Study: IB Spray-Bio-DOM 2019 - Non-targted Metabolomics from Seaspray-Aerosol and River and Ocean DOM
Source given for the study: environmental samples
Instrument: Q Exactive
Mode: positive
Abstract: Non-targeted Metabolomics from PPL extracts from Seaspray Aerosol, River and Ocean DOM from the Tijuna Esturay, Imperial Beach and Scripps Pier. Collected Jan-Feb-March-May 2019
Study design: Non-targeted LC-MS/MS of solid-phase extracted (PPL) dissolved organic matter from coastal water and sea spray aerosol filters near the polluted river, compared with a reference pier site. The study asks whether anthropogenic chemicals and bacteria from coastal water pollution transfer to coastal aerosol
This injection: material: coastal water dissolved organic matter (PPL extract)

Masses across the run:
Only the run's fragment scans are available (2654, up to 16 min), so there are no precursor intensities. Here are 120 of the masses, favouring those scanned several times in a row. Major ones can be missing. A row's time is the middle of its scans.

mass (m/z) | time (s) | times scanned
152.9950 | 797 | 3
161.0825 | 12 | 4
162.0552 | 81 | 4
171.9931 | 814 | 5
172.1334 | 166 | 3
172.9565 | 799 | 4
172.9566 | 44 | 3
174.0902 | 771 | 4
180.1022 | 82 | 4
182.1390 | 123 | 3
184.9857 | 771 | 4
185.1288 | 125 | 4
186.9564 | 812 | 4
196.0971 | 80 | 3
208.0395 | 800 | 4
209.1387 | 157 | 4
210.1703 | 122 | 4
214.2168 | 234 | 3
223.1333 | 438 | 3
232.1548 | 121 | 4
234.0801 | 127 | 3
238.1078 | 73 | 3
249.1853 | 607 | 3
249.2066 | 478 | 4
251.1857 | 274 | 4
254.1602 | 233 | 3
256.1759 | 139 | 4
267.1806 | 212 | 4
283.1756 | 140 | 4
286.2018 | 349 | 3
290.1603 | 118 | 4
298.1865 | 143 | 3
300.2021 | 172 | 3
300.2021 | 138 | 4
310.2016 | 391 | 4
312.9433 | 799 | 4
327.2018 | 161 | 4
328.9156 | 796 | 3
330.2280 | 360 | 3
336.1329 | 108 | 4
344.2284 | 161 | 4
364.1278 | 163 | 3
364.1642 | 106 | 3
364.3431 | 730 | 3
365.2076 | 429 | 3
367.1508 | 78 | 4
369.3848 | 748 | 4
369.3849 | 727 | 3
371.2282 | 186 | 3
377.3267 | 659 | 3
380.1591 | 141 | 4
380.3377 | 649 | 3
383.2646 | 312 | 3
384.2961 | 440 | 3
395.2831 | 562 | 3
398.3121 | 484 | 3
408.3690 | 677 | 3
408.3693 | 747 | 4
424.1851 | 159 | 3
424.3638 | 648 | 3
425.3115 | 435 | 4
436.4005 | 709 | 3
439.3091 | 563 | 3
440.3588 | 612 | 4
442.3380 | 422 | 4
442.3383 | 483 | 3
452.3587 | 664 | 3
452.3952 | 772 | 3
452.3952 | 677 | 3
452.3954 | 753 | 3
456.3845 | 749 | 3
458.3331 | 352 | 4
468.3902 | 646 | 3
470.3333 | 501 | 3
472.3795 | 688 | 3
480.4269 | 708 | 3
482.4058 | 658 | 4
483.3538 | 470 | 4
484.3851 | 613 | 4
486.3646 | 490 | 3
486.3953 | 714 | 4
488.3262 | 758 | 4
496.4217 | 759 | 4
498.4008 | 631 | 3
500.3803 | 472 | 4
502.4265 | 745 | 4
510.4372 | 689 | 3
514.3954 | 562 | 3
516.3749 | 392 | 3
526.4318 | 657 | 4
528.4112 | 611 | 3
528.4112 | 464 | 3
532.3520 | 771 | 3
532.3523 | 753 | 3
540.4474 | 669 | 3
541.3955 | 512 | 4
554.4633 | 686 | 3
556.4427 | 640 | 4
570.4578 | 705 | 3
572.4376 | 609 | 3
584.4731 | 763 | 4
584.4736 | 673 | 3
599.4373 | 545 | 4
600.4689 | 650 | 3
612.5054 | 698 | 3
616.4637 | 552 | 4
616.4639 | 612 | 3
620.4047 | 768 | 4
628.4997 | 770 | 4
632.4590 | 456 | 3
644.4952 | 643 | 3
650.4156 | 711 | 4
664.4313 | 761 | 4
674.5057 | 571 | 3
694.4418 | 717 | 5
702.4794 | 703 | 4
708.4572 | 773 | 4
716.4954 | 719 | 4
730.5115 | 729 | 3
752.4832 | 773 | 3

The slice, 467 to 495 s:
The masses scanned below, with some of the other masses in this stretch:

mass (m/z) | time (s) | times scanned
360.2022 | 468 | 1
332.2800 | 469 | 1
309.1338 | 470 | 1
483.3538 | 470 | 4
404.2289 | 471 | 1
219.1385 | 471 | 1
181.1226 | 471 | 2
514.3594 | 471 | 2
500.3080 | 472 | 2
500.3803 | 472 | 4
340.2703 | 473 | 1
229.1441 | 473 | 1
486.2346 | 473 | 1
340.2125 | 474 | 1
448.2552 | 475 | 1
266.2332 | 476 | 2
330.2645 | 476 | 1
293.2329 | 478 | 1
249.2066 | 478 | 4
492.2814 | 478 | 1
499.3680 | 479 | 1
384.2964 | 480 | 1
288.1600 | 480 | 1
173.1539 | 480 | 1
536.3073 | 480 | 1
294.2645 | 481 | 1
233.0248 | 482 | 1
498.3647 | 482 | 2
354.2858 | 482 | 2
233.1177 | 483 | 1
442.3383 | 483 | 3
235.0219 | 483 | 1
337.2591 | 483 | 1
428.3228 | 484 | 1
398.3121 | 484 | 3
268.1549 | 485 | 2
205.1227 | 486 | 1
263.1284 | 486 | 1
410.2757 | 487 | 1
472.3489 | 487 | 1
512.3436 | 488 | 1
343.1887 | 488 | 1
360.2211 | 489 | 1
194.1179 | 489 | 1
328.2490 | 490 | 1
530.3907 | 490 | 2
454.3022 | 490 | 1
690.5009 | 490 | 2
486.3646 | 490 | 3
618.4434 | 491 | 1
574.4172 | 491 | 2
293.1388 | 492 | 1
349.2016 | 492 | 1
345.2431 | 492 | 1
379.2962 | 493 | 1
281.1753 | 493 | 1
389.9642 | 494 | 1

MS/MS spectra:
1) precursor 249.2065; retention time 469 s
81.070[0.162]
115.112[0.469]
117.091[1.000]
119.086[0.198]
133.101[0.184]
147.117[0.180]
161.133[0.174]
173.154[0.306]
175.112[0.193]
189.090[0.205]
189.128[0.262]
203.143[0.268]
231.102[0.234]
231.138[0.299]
Likely formula C13H28O4 ([M+H]+, ion C13H29O4+). Confidence 0.96. Likely class: Organooxygen compounds.
Peak assignments:
- 173.154: C10H21O2+
- 161.133: C12H17+
- 147.117: C11H15+
- 133.101: C10H13+
- 119.086: C9H11+
- 117.091: C6H13O2+
- 115.112: C7H15O+
- 81.070: C6H9+

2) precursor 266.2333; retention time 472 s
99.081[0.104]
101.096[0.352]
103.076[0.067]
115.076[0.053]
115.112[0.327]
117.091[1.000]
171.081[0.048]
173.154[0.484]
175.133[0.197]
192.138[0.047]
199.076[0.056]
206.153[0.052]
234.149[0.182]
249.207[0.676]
Elutes with scan 1, and together they fit one molecule, C13H28O4, as [M+H]+ there and [M+NH4]+ here. That would make the ion C13H32NO4+.
Peak assignments:
- 249.207: C13H29O4+
- 173.154: C10H21O2+
- 117.091: C6H13O2+
- 115.112: C7H15O+
- 115.076: C6H11O2+
- 103.076: C5H11O2+
- 101.096: C6H13O+
- 99.081: C6H11O+

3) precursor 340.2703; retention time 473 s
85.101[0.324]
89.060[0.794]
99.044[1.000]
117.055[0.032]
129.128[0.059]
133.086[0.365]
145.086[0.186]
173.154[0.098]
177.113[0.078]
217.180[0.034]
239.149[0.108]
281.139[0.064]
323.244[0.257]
Likely formula C16H34O6 ([M+NH4]+, ion C16H38NO6+). Confidence 0.98. Likely class: Organooxygen compounds.
Peak assignments:
- 323.244: C16H35O6+
- 239.149: C10H23O6+
- 177.113: C8H17O4+
- 173.154: C10H21O2+
- 145.086: C7H13O3+
- 133.086: C6H13O3+
- 129.128: C8H17O+
- 99.044: C5H7O2+
- 89.060: C4H9O2+
- 85.101: C6H13+

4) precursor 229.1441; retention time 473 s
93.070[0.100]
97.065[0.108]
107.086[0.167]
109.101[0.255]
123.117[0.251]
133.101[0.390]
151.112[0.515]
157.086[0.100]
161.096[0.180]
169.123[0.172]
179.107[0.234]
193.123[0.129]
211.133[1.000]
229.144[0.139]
Likely formula C12H20O4 ([M+H]+, ion C12H21O4+). Confidence 0.97.
Peak assignments:
- 229.144: precursor
- 211.133: C12H19O3+
- 193.123: C12H17O2+
- 179.107: C11H15O2+
- 169.123: C10H17O2+
- 161.096: C11H13O+
- 157.086: C8H13O3+
- 151.112: C10H15O+
- 133.101: C10H13+
- 123.117: C9H15+
- 109.101: C8H13+
- 107.086: C8H11+
- 97.065: C6H9O+
- 93.070: C7H9+

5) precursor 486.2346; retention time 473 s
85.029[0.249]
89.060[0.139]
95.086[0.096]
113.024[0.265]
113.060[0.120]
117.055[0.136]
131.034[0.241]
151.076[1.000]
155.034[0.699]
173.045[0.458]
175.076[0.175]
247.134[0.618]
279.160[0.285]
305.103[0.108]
Likely formula C23H32O10 ([M+NH4]+, ion C23H36NO10+). Confidence 0.97. Likely class: Organooxygen compounds.
Candidates for C23H32O10 [M+NH4]+, with the chance of each:
- COC(=O)CCC1(C)CCc2cc(OC3OC(C(=O)OC)C(O)C(O)C3O)c(C)c(C)c2O1 (in silico) 0.10
- other 0.90
Peak assignments:
- 279.160: C16H23O4+
- 247.134: C15H19O3+
- 175.076: C11H11O2+
- 173.045: C7H9O5+
- 155.034: C7H7O4+
- 151.076: C9H11O2+
- 131.034: C5H7O4+
- 117.055: C5H9O3+
- 113.060: C6H9O2+
- 113.024: C5H5O3+
- 95.086: C7H11+
- 89.060: C4H9O2+
- 85.029: C4H5O2+

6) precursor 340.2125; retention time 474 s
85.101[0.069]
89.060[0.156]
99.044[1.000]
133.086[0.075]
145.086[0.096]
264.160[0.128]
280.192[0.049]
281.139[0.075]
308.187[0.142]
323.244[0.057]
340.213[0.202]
Tentative composition C18H30NO5+. Confidence 0.87.
Peak assignments:
- 340.213: precursor
- 308.187: C17H26NO4+
- 281.139: C15H21O5+
- 280.192: C16H26NO3+
- 264.160: C15H22NO3+
- 145.086: C7H13O3+
- 99.044: C5H7O2+
- 85.101: C6H13+

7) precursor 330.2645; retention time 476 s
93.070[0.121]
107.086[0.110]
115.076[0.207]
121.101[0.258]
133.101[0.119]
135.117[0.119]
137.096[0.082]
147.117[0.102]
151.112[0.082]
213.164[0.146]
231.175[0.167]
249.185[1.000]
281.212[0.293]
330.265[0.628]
Likely formula C18H32O4 ([M+NH4]+, ion C18H36NO4+). Confidence 0.97.
Candidates for C18H32O4 [M+NH4]+, with the chance of each:
- dimethyl (E)-hexadec-7-enedioate, COC(=O)CCCCCC=CCCCCCCCC(=O)OC 0.37
- other 0.63
Peak assignments:
- 330.265: precursor
- 281.212: C17H29O3+
- 249.185: C16H25O2+
- 231.175: C16H23O+
- 213.164: C16H21+
- 151.112: C10H15O+
- 147.117: C11H15+
- 137.096: C9H13O+
- 135.117: C10H15+
- 133.101: C10H13+
- 121.101: C9H13+
- 115.076: C6H11O2+
- 107.086: C8H11+
- 93.070: C7H9+

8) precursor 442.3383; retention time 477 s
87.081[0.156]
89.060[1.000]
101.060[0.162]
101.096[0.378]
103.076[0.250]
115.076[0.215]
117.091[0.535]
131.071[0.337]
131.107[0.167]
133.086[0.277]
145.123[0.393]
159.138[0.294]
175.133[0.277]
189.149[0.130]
Likely formula C21H44O8 ([M+NH4]+, ion C21H48NO8+). Confidence 0.96. Likely class: Organooxygen compounds.
Candidates for C21H44O8 [M+NH4]+, with the chance of each:
- CCCCOCCOCCOCCOCCOCCOCCOCCOC(C)C 0.14
- CCCCOCCOCCOCCOCCOCCOCCOCCOCCC (in silico) 0.08
- other 0.78
Peak assignments:
- 189.149: C10H21O3+
- 175.133: C9H19O3+
- 159.138: C9H19O2+
- 145.123: C8H17O2+
- 133.086: C6H13O3+
- 131.107: C7H15O2+
- 131.071: C6H11O3+
- 117.091: C6H13O2+
- 115.076: C6H11O2+
- 103.076: C5H11O2+
- 101.096: C6H13O+
- 101.060: C5H9O2+
- 89.060: C4H9O2+
- 87.081: C5H11O+

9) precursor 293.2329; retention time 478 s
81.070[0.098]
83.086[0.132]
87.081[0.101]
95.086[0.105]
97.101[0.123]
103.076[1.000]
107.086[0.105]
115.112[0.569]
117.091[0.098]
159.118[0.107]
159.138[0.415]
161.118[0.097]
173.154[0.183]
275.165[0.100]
Likely formula C15H32O5 ([M+H]+, ion C15H33O5+). Confidence 0.96. Likely class: Organooxygen compounds.
Peak assignments:
- 173.154: C10H21O2+
- 161.118: C8H17O3+
- 159.138: C9H19O2+
- 159.118: C12H15+
- 117.091: C6H13O2+
- 115.112: C7H15O+
- 107.086: C8H11+
- 103.076: C5H11O2+
- 97.101: C7H13+
- 95.086: C7H11+
- 87.081: C5H11O+
- 83.086: C6H11+
- 81.070: C6H9+

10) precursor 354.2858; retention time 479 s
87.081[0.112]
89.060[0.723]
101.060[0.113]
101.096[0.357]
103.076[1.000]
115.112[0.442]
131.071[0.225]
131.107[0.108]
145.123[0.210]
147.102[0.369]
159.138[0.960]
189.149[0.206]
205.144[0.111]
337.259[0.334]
Likely formula C17H36O6 ([M+NH4]+, ion C17H40NO6+). Confidence 0.99.
Peak assignments:
- 337.259: C17H37O6+
- 189.149: C10H21O3+
- 159.138: C9H19O2+
- 147.102: C7H15O3+
- 145.123: C8H17O2+
- 131.107: C7H15O2+
- 131.071: C6H11O3+
- 115.112: C7H15O+
- 103.076: C5H11O2+
- 101.096: C6H13O+
- 101.060: C5H9O2+
- 89.060: C4H9O2+
- 87.081: C5H11O+

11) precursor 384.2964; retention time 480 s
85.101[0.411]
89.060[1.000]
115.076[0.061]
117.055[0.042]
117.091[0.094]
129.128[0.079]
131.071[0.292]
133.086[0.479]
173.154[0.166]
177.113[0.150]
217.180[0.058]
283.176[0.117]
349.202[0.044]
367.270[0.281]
Likely formula C18H38O7 ([M+NH4]+, ion C18H42NO7+). Confidence 0.98. Likely class: Organooxygen compounds.
Peak assignments:
- 367.270: C18H39O7+
- 283.176: C12H27O7+
- 177.113: C8H17O4+
- 173.154: C10H21O2+
- 133.086: C6H13O3+
- 131.071: C6H11O3+
- 129.128: C8H17O+
- 117.091: C6H13O2+
- 117.055: C5H9O3+
- 115.076: C6H11O2+
- 89.060: C4H9O2+
- 85.101: C6H13+

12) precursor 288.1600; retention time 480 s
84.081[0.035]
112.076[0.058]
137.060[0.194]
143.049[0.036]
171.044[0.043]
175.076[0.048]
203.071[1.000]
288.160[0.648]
Composition C17H22NO3+; not identified further. Confidence 1.00. Likely class: Phenols.
Peak assignments:
- 288.160: precursor
- 203.071: C12H11O3+
- 175.076: C11H11O2+
- 171.044: C11H7O2+
- 137.060: C8H9O2+
- 112.076: C6H10NO+

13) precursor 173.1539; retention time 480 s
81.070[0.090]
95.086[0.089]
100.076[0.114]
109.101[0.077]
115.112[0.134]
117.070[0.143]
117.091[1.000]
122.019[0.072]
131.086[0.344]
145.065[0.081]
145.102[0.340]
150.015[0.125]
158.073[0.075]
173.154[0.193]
Likely formula C10H20O2 ([M+H]+, ion C10H21O2+). Confidence 0.93.
Peak assignments:
- 173.154: precursor
- 117.091: C6H13O2+
- 115.112: C7H15O+
- 109.101: C8H13+
- 95.086: C7H11+
- 81.070: C6H9+

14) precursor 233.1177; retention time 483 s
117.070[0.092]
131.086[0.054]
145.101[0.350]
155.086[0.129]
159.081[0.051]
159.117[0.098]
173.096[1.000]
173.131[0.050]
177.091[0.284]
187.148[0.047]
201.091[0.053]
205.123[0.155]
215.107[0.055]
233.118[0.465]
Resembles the [M+H-H2O]+ spectrum of Ibuprofen carboxy acid (CC(Cc1ccc(C(C)C(=O)O)cc1)C(=O)O, m/z 219.1016); the precursor differs by +CH2. Ion formula C14H17O3+. The link is tentative.
Peak assignments:
- 233.118: precursor
- 215.107: C14H15O2+
- 205.123: C13H17O2+
- 201.091: C13H13O2+
- 177.091: C11H13O2+
- 173.096: C12H13O+
- 159.117: C12H15+
- 155.086: C12H11+
- 145.101: C11H13+
- 131.086: C10H11+
- 117.070: C9H9+

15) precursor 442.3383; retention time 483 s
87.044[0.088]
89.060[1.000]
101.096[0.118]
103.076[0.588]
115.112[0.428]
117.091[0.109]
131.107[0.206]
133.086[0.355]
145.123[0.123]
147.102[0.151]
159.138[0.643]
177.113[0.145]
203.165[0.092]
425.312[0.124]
Likely formula C21H44O8 ([M+NH4]+, ion C21H48NO8+). Confidence 0.97. Likely class: Organooxygen compounds.
Peak assignments:
- 425.312: C21H45O8+
- 203.165: C11H23O3+
- 177.113: C8H17O4+
- 159.138: C9H19O2+
- 147.102: C7H15O3+
- 145.123: C8H17O2+
- 133.086: C6H13O3+
- 131.107: C7H15O2+
- 117.091: C6H13O2+
- 115.112: C7H15O+
- 103.076: C5H11O2+
- 101.096: C6H13O+
- 89.060: C4H9O2+
- 87.044: C4H7O2+

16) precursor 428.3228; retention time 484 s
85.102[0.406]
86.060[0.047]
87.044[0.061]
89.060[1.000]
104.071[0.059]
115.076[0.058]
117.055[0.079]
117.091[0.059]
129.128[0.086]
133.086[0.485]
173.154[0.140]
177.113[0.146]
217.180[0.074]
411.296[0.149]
Likely formula C20H42O8 ([M+NH4]+, ion C20H46NO8+). Confidence 0.97. Likely class: Organooxygen compounds.
Candidates for C20H42O8 [M+NH4]+, with the chance of each:
- CCCCCCOCCOCCOCCOCCOCCOCCOCCO 0.47
- CCC(C)CCOCCOCCOCCOCCOCCOCCOCCO 0.12
- other 0.41
Peak assignments:
- 411.296: C20H43O8+
- 217.180: C12H25O3+
- 177.113: C8H17O4+
- 173.154: C10H21O2+
- 133.086: C6H13O3+
- 129.128: C8H17O+
- 117.091: C6H13O2+
- 117.055: C5H9O3+
- 115.076: C6H11O2+
- 89.060: C4H9O2+
- 87.044: C4H7O2+
- 85.102: C6H13+

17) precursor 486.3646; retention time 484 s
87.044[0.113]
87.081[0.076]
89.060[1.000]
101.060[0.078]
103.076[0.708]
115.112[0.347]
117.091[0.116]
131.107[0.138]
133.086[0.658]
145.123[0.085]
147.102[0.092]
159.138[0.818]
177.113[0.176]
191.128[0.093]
Likely formula C23H48O9 ([M+NH4]+, ion C23H52NO9+). Confidence 0.98. Likely class: Organooxygen compounds.
Peak assignments:
- 191.128: C9H19O4+
- 177.113: C8H17O4+
- 159.138: C9H19O2+
- 147.102: C7H15O3+
- 145.123: C8H17O2+
- 133.086: C6H13O3+
- 131.107: C7H15O2+
- 117.091: C6H13O2+
- 115.112: C7H15O+
- 103.076: C5H11O2+
- 101.060: C5H9O2+
- 89.060: C4H9O2+
- 87.081: C5H11O+
- 87.044: C4H7O2+

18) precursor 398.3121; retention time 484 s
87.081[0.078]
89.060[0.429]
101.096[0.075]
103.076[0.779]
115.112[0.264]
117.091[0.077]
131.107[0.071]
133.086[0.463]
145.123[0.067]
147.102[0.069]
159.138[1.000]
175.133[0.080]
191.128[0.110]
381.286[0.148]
Likely formula C19H40O7 ([M+NH4]+, ion C19H44NO7+). Confidence 0.98. Likely class: Organooxygen compounds.
Peak assignments:
- 381.286: C19H41O7+
- 191.128: C9H19O4+
- 175.133: C9H19O3+
- 159.138: C9H19O2+
- 147.102: C7H15O3+
- 145.123: C8H17O2+
- 133.086: C6H13O3+
- 131.107: C7H15O2+
- 117.091: C6H13O2+
- 115.112: C7H15O+
- 103.076: C5H11O2+
- 101.096: C6H13O+
- 89.060: C4H9O2+
- 87.081: C5H11O+

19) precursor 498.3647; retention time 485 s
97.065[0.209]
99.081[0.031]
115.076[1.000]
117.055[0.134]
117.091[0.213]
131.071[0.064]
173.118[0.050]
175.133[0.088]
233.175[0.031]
Likely formula C24H48O9 ([M+NH4]+, ion C24H52NO9+). Confidence 0.91.
Peak assignments:
- 175.133: C9H19O3+
- 173.118: C9H17O3+
- 131.071: C6H11O3+
- 117.091: C6H13O2+
- 117.055: C5H9O3+
- 115.076: C6H11O2+
- 97.065: C6H9O+

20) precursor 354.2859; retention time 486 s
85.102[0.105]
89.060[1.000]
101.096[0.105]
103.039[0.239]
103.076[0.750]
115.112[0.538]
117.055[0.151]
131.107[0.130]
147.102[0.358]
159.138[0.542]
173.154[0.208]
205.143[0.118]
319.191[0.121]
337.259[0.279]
Likely formula C17H36O6 ([M+NH4]+, ion C17H40NO6+). Confidence 0.95.
Peak assignments:
- 337.259: C17H37O6+
- 173.154: C10H21O2+
- 159.138: C9H19O2+
- 147.102: C7H15O3+
- 131.107: C7H15O2+
- 117.055: C5H9O3+
- 115.112: C7H15O+
- 103.076: C5H11O2+
- 103.039: C4H7O3+
- 101.096: C6H13O+
- 89.060: C4H9O2+
- 85.102: C6H13+

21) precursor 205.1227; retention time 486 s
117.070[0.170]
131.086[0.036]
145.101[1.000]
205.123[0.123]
Composition C13H17O2+; not identified further. Confidence 1.00.
Peak assignments:
- 205.123: precursor
- 145.101: C11H13+
- 117.070: C9H9+

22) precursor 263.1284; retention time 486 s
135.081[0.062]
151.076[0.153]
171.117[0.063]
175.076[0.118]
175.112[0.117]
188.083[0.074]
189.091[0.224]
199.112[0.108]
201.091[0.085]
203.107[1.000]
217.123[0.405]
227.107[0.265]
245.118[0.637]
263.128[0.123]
Composition C15H19O4+; not identified further. Confidence 1.00.
Peak assignments:
- 263.128: precursor
- 245.118: C15H17O3+
- 227.107: C15H15O2+
- 217.123: C14H17O2+
- 203.107: C13H15O2+
- 201.091: C13H13O2+
- 199.112: C14H15O+
- 189.091: C12H13O2+
- 175.112: C12H15O+
- 175.076: C11H11O2+
- 171.117: C13H15+
- 151.076: C9H11O2+
- 135.081: C9H11O+

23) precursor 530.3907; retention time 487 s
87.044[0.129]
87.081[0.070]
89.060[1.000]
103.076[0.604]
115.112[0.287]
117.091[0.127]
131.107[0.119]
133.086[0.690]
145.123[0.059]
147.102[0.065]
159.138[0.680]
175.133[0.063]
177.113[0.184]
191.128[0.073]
Likely formula C25H52O10 ([M+NH4]+, ion C25H56NO10+). Confidence 0.94. Likely class: Organooxygen compounds.
Peak assignments:
- 191.128: C9H19O4+
- 177.113: C8H17O4+
- 175.133: C9H19O3+
- 159.138: C9H19O2+
- 147.102: C7H15O3+
- 145.123: C8H17O2+
- 133.086: C6H13O3+
- 131.107: C7H15O2+
- 117.091: C6H13O2+
- 115.112: C7H15O+
- 103.076: C5H11O2+
- 89.060: C4H9O2+
- 87.081: C5H11O+
- 87.044: C4H7O2+

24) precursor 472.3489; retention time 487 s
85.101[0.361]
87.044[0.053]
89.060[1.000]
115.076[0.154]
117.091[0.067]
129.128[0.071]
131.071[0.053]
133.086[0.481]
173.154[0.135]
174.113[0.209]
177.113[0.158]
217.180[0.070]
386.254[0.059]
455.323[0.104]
Composition C22H50NO9+; not identified further. Confidence 0.99. Likely class: Organooxygen compounds.
Peak assignments:
- 455.323: C22H47O9+
- 217.180: C12H25O3+
- 177.113: C8H17O4+
- 174.113: C8H16NO3+
- 173.154: C10H21O2+
- 133.086: C6H13O3+
- 131.071: C6H11O3+
- 129.128: C8H17O+
- 117.091: C6H13O2+
- 115.076: C6H11O2+
- 89.060: C4H9O2+
- 87.044: C4H7O2+
- 85.101: C6H13+

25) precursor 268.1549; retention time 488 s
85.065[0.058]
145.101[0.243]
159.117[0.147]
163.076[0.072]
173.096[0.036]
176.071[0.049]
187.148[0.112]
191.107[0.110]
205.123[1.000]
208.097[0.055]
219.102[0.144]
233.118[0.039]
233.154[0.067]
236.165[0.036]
Likely formula C14H18O4 ([M+NH4]+, ion C14H22NO4+). Confidence 0.95.
Candidates for C14H18O4 [M+NH4]+, with the chance of each:
- 3-[4-(1-carboxyethyl)phenyl]-2,2-dimethylpropanoic acid, CC(C(=O)O)c1ccc(CC(C)(C)C(=O)O)cc1 0.23
- COC(=O)C(C)Cc1ccc(C(C)C(=O)O)cc1 (in silico) 0.13
- 5-methoxy-4,4-dimethyl-5-oxo-3-phenylpentanoic acid, COC(=O)C(C)(C)C(CC(=O)O)c1ccccc1 0.06
- other 0.58
Peak assignments:
- 219.102: C13H15O3+
- 208.097: C11H14NO3+
- 205.123: C13H17O2+
- 191.107: C12H15O2+
- 163.076: C10H11O2+
- 159.117: C12H15+
- 145.101: C11H13+
- 85.065: C5H9O+

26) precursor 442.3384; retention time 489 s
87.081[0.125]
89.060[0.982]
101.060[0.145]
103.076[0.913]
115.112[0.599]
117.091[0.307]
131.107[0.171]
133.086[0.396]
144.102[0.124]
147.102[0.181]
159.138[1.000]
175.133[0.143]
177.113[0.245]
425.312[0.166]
Likely formula C21H44O8 ([M+NH4]+, ion C21H48NO8+). Confidence 0.96. Likely class: Organooxygen compounds.
Peak assignments:
- 425.312: C21H45O8+
- 177.113: C8H17O4+
- 175.133: C9H19O3+
- 159.138: C9H19O2+
- 147.102: C7H15O3+
- 133.086: C6H13O3+
- 131.107: C7H15O2+
- 117.091: C6H13O2+
- 115.112: C7H15O+
- 103.076: C5H11O2+
- 101.060: C5H9O2+
- 89.060: C4H9O2+
- 87.081: C5H11O+

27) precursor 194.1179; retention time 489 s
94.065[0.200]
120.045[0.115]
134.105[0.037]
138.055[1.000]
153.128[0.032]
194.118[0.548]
Likely formula C11H15NO2 ([M+H]+, ion C11H16NO2+). Confidence 0.97. Likely class: Benzene and substituted derivatives.
Candidates for C11H15NO2 [M+H]+, with the chance of each:
- Butyl 4-aminobenzoate, CCCCOC(=O)c1ccc(N)cc1 0.42
- 4-(Butylamino)benzoic acid, CCCCNc1ccc(C(=O)O)cc1 0.11
- other 0.47
Peak assignments:
- 194.118: precursor
- 138.055: C7H8NO2+
- 120.045: C7H6NO+
- 94.065: C6H8N+

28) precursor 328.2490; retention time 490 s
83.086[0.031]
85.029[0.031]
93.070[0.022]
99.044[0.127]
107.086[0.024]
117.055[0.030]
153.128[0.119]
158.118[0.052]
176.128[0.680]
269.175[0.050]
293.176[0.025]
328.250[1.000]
Composition C18H34NO4+; not identified further. Confidence 0.94.
Peak assignments:
- 328.250: precursor
- 269.175: C15H25O4+
- 176.128: C8H18NO3+
- 158.118: C8H16NO2+
- 153.128: C10H17O+
- 117.055: C5H9O3+
- 99.044: C5H7O2+
- 85.029: C4H5O2+
- 83.086: C6H11+

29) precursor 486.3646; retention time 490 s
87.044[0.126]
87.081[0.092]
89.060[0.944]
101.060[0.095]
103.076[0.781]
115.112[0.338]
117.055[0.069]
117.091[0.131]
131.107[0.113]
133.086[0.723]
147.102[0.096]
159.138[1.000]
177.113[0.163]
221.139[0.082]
Likely formula C23H48O9 ([M+NH4]+, ion C23H52NO9+). Confidence 0.98. Likely class: Organooxygen compounds.
Peak assignments:
- 221.139: C10H21O5+
- 177.113: C8H17O4+
- 159.138: C9H19O2+
- 147.102: C7H15O3+
- 133.086: C6H13O3+
- 131.107: C7H15O2+
- 117.091: C6H13O2+
- 117.055: C5H9O3+
- 115.112: C7H15O+
- 103.076: C5H11O2+
- 101.060: C5H9O2+
- 89.060: C4H9O2+
- 87.081: C5H11O+
- 87.044: C4H7O2+

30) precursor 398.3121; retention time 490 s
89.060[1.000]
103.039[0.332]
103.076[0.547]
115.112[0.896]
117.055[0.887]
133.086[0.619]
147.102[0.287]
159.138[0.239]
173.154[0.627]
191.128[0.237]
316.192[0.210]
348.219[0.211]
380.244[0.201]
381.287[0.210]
Likely formula C19H40O7 ([M+NH4]+, ion C19H44NO7+). Confidence 0.96. Likely class: Organooxygen compounds.
Peak assignments:
- 191.128: C9H19O4+
- 173.154: C10H21O2+
- 159.138: C9H19O2+
- 147.102: C7H15O3+
- 133.086: C6H13O3+
- 117.055: C5H9O3+
- 115.112: C7H15O+
- 103.076: C5H11O2+
- 103.039: C4H7O3+
- 89.060: C4H9O2+

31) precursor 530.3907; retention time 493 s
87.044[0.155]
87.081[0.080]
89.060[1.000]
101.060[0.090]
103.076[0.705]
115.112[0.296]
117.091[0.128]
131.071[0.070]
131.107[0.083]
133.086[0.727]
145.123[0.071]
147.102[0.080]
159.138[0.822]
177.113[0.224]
Likely formula C25H52O10 ([M+NH4]+, ion C25H56NO10+). Confidence 0.93. Likely class: Organooxygen compounds.
Peak assignments:
- 177.113: C8H17O4+
- 159.138: C9H19O2+
- 147.102: C7H15O3+
- 145.123: C8H17O2+
- 133.086: C6H13O3+
- 131.107: C7H15O2+
- 131.071: C6H11O3+
- 117.091: C6H13O2+
- 115.112: C7H15O+
- 103.076: C5H11O2+
- 101.060: C5H9O2+
- 89.060: C4H9O2+
- 87.081: C5H11O+
- 87.044: C4H7O2+

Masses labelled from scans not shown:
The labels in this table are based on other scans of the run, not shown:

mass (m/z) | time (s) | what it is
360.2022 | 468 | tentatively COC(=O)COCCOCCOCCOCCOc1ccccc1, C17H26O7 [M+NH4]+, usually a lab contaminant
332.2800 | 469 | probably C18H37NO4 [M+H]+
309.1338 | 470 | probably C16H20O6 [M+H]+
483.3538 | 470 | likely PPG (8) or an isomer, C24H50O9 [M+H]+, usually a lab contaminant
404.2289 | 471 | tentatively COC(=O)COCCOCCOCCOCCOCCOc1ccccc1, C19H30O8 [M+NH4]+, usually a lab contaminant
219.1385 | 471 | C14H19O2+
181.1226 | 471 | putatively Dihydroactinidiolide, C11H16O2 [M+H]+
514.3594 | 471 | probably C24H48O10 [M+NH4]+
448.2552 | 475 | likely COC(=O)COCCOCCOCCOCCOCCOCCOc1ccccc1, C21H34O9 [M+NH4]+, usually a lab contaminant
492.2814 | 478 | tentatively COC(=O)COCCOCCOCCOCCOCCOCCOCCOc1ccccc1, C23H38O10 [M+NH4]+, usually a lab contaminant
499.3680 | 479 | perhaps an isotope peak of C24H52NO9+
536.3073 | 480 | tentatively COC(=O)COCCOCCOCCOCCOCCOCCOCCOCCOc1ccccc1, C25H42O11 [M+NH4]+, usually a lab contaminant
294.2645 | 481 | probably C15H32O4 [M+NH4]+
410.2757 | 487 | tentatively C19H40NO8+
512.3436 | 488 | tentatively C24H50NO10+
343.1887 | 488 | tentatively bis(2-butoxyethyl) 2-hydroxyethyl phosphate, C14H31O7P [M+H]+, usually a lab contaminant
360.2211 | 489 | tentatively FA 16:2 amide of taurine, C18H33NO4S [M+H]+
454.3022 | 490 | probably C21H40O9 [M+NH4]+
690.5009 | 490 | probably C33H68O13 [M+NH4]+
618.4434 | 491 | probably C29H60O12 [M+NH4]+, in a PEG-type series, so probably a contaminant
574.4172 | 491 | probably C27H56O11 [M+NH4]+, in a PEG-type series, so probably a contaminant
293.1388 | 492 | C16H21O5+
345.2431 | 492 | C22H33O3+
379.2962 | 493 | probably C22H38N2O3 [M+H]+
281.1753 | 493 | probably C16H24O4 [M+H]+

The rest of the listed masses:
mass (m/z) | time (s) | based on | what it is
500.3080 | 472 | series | likely a PEG-type polymer or detergent, in a series 44.026 Da apart in neutral mass
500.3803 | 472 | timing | probably [M+NH4]+ of the molecule that gives 483.3538 (likely PPG (8) or an isomer), usually a lab contaminant
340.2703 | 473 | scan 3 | probably C16H34O6 [M+NH4]+, in a PEG-type series, so probably a contaminant
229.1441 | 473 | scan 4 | probably C12H20O4 [M+H]+
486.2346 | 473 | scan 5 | probably C23H32O10 [M+NH4]+
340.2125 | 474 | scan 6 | tentatively C18H30NO5+
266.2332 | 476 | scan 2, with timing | probably [M+NH4]+ of the molecule that gives 249.2066 (C13H28O4)
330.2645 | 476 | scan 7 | probably C18H32O4 [M+NH4]+
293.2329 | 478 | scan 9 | probably C15H32O5 [M+H]+
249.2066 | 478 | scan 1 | probably C13H28O4 [M+H]+
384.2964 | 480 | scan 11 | probably C18H38O7 [M+NH4]+, in a PEG-type series, so probably a contaminant
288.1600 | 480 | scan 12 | C17H22NO3+
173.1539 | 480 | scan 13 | probably C10H20O2 [M+H]+
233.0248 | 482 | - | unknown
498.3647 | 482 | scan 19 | probably C24H48O9 [M+NH4]+
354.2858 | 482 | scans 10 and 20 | probably C17H36O6 [M+NH4]+, in a PEG-type series, so probably a contaminant
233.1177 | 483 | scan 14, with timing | probably [M+H-H2O]+ of the molecule that gives 268.1549 (C14H18O4)
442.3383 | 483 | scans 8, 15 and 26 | probably C21H44O8 [M+NH4]+, in a PEG-type series, so probably a contaminant
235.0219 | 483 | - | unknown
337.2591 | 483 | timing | probably [M+H]+ of the molecule that gives 354.2858 (C17H36O6), in a PEG-type series, so probably a contaminant
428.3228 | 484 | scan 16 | probably C20H42O8 [M+NH4]+, in a PEG-type series, so probably a contaminant
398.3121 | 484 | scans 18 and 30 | probably C19H40O7 [M+NH4]+, in a PEG-type series, so probably a contaminant
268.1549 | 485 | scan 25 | probably C14H18O4 [M+NH4]+
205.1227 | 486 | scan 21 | C13H17O2+
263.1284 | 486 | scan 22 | C15H19O4+
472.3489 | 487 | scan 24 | C22H50NO9+, in a PEG-type series, so probably a contaminant
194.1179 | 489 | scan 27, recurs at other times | probably C11H15NO2 [M+H]+ (perhaps background, or a peak's tail)
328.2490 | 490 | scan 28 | C18H34NO4+
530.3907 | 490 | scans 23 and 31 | probably C25H52O10 [M+NH4]+, in a PEG-type series, so probably a contaminant
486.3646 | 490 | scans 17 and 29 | probably C23H48O9 [M+NH4]+, in a PEG-type series, so probably a contaminant
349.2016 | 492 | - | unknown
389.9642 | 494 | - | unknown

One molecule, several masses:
- At 470 s, 2 masses probably come from one molecule, likely PPG (8) or an isomer (C24H50O9), usually a lab contaminant: 483.3538 [M+H]+ and 500.3803 [M+NH4]+.
- At 478 s, 2 masses probably come from one molecule, C13H28O4: 249.2066 [M+H]+ and 266.2332 [M+NH4]+.
- At 482 s, 2 masses probably come from one molecule, C17H36O6, in a PEG-type series, so probably a contaminant: 354.2858 [M+NH4]+ and 337.2591 [M+H]+.
- At 485 s, 2 masses probably come from one molecule, C14H18O4: 268.1549 [M+NH4]+ and 233.1177 [M+H-H2O]+.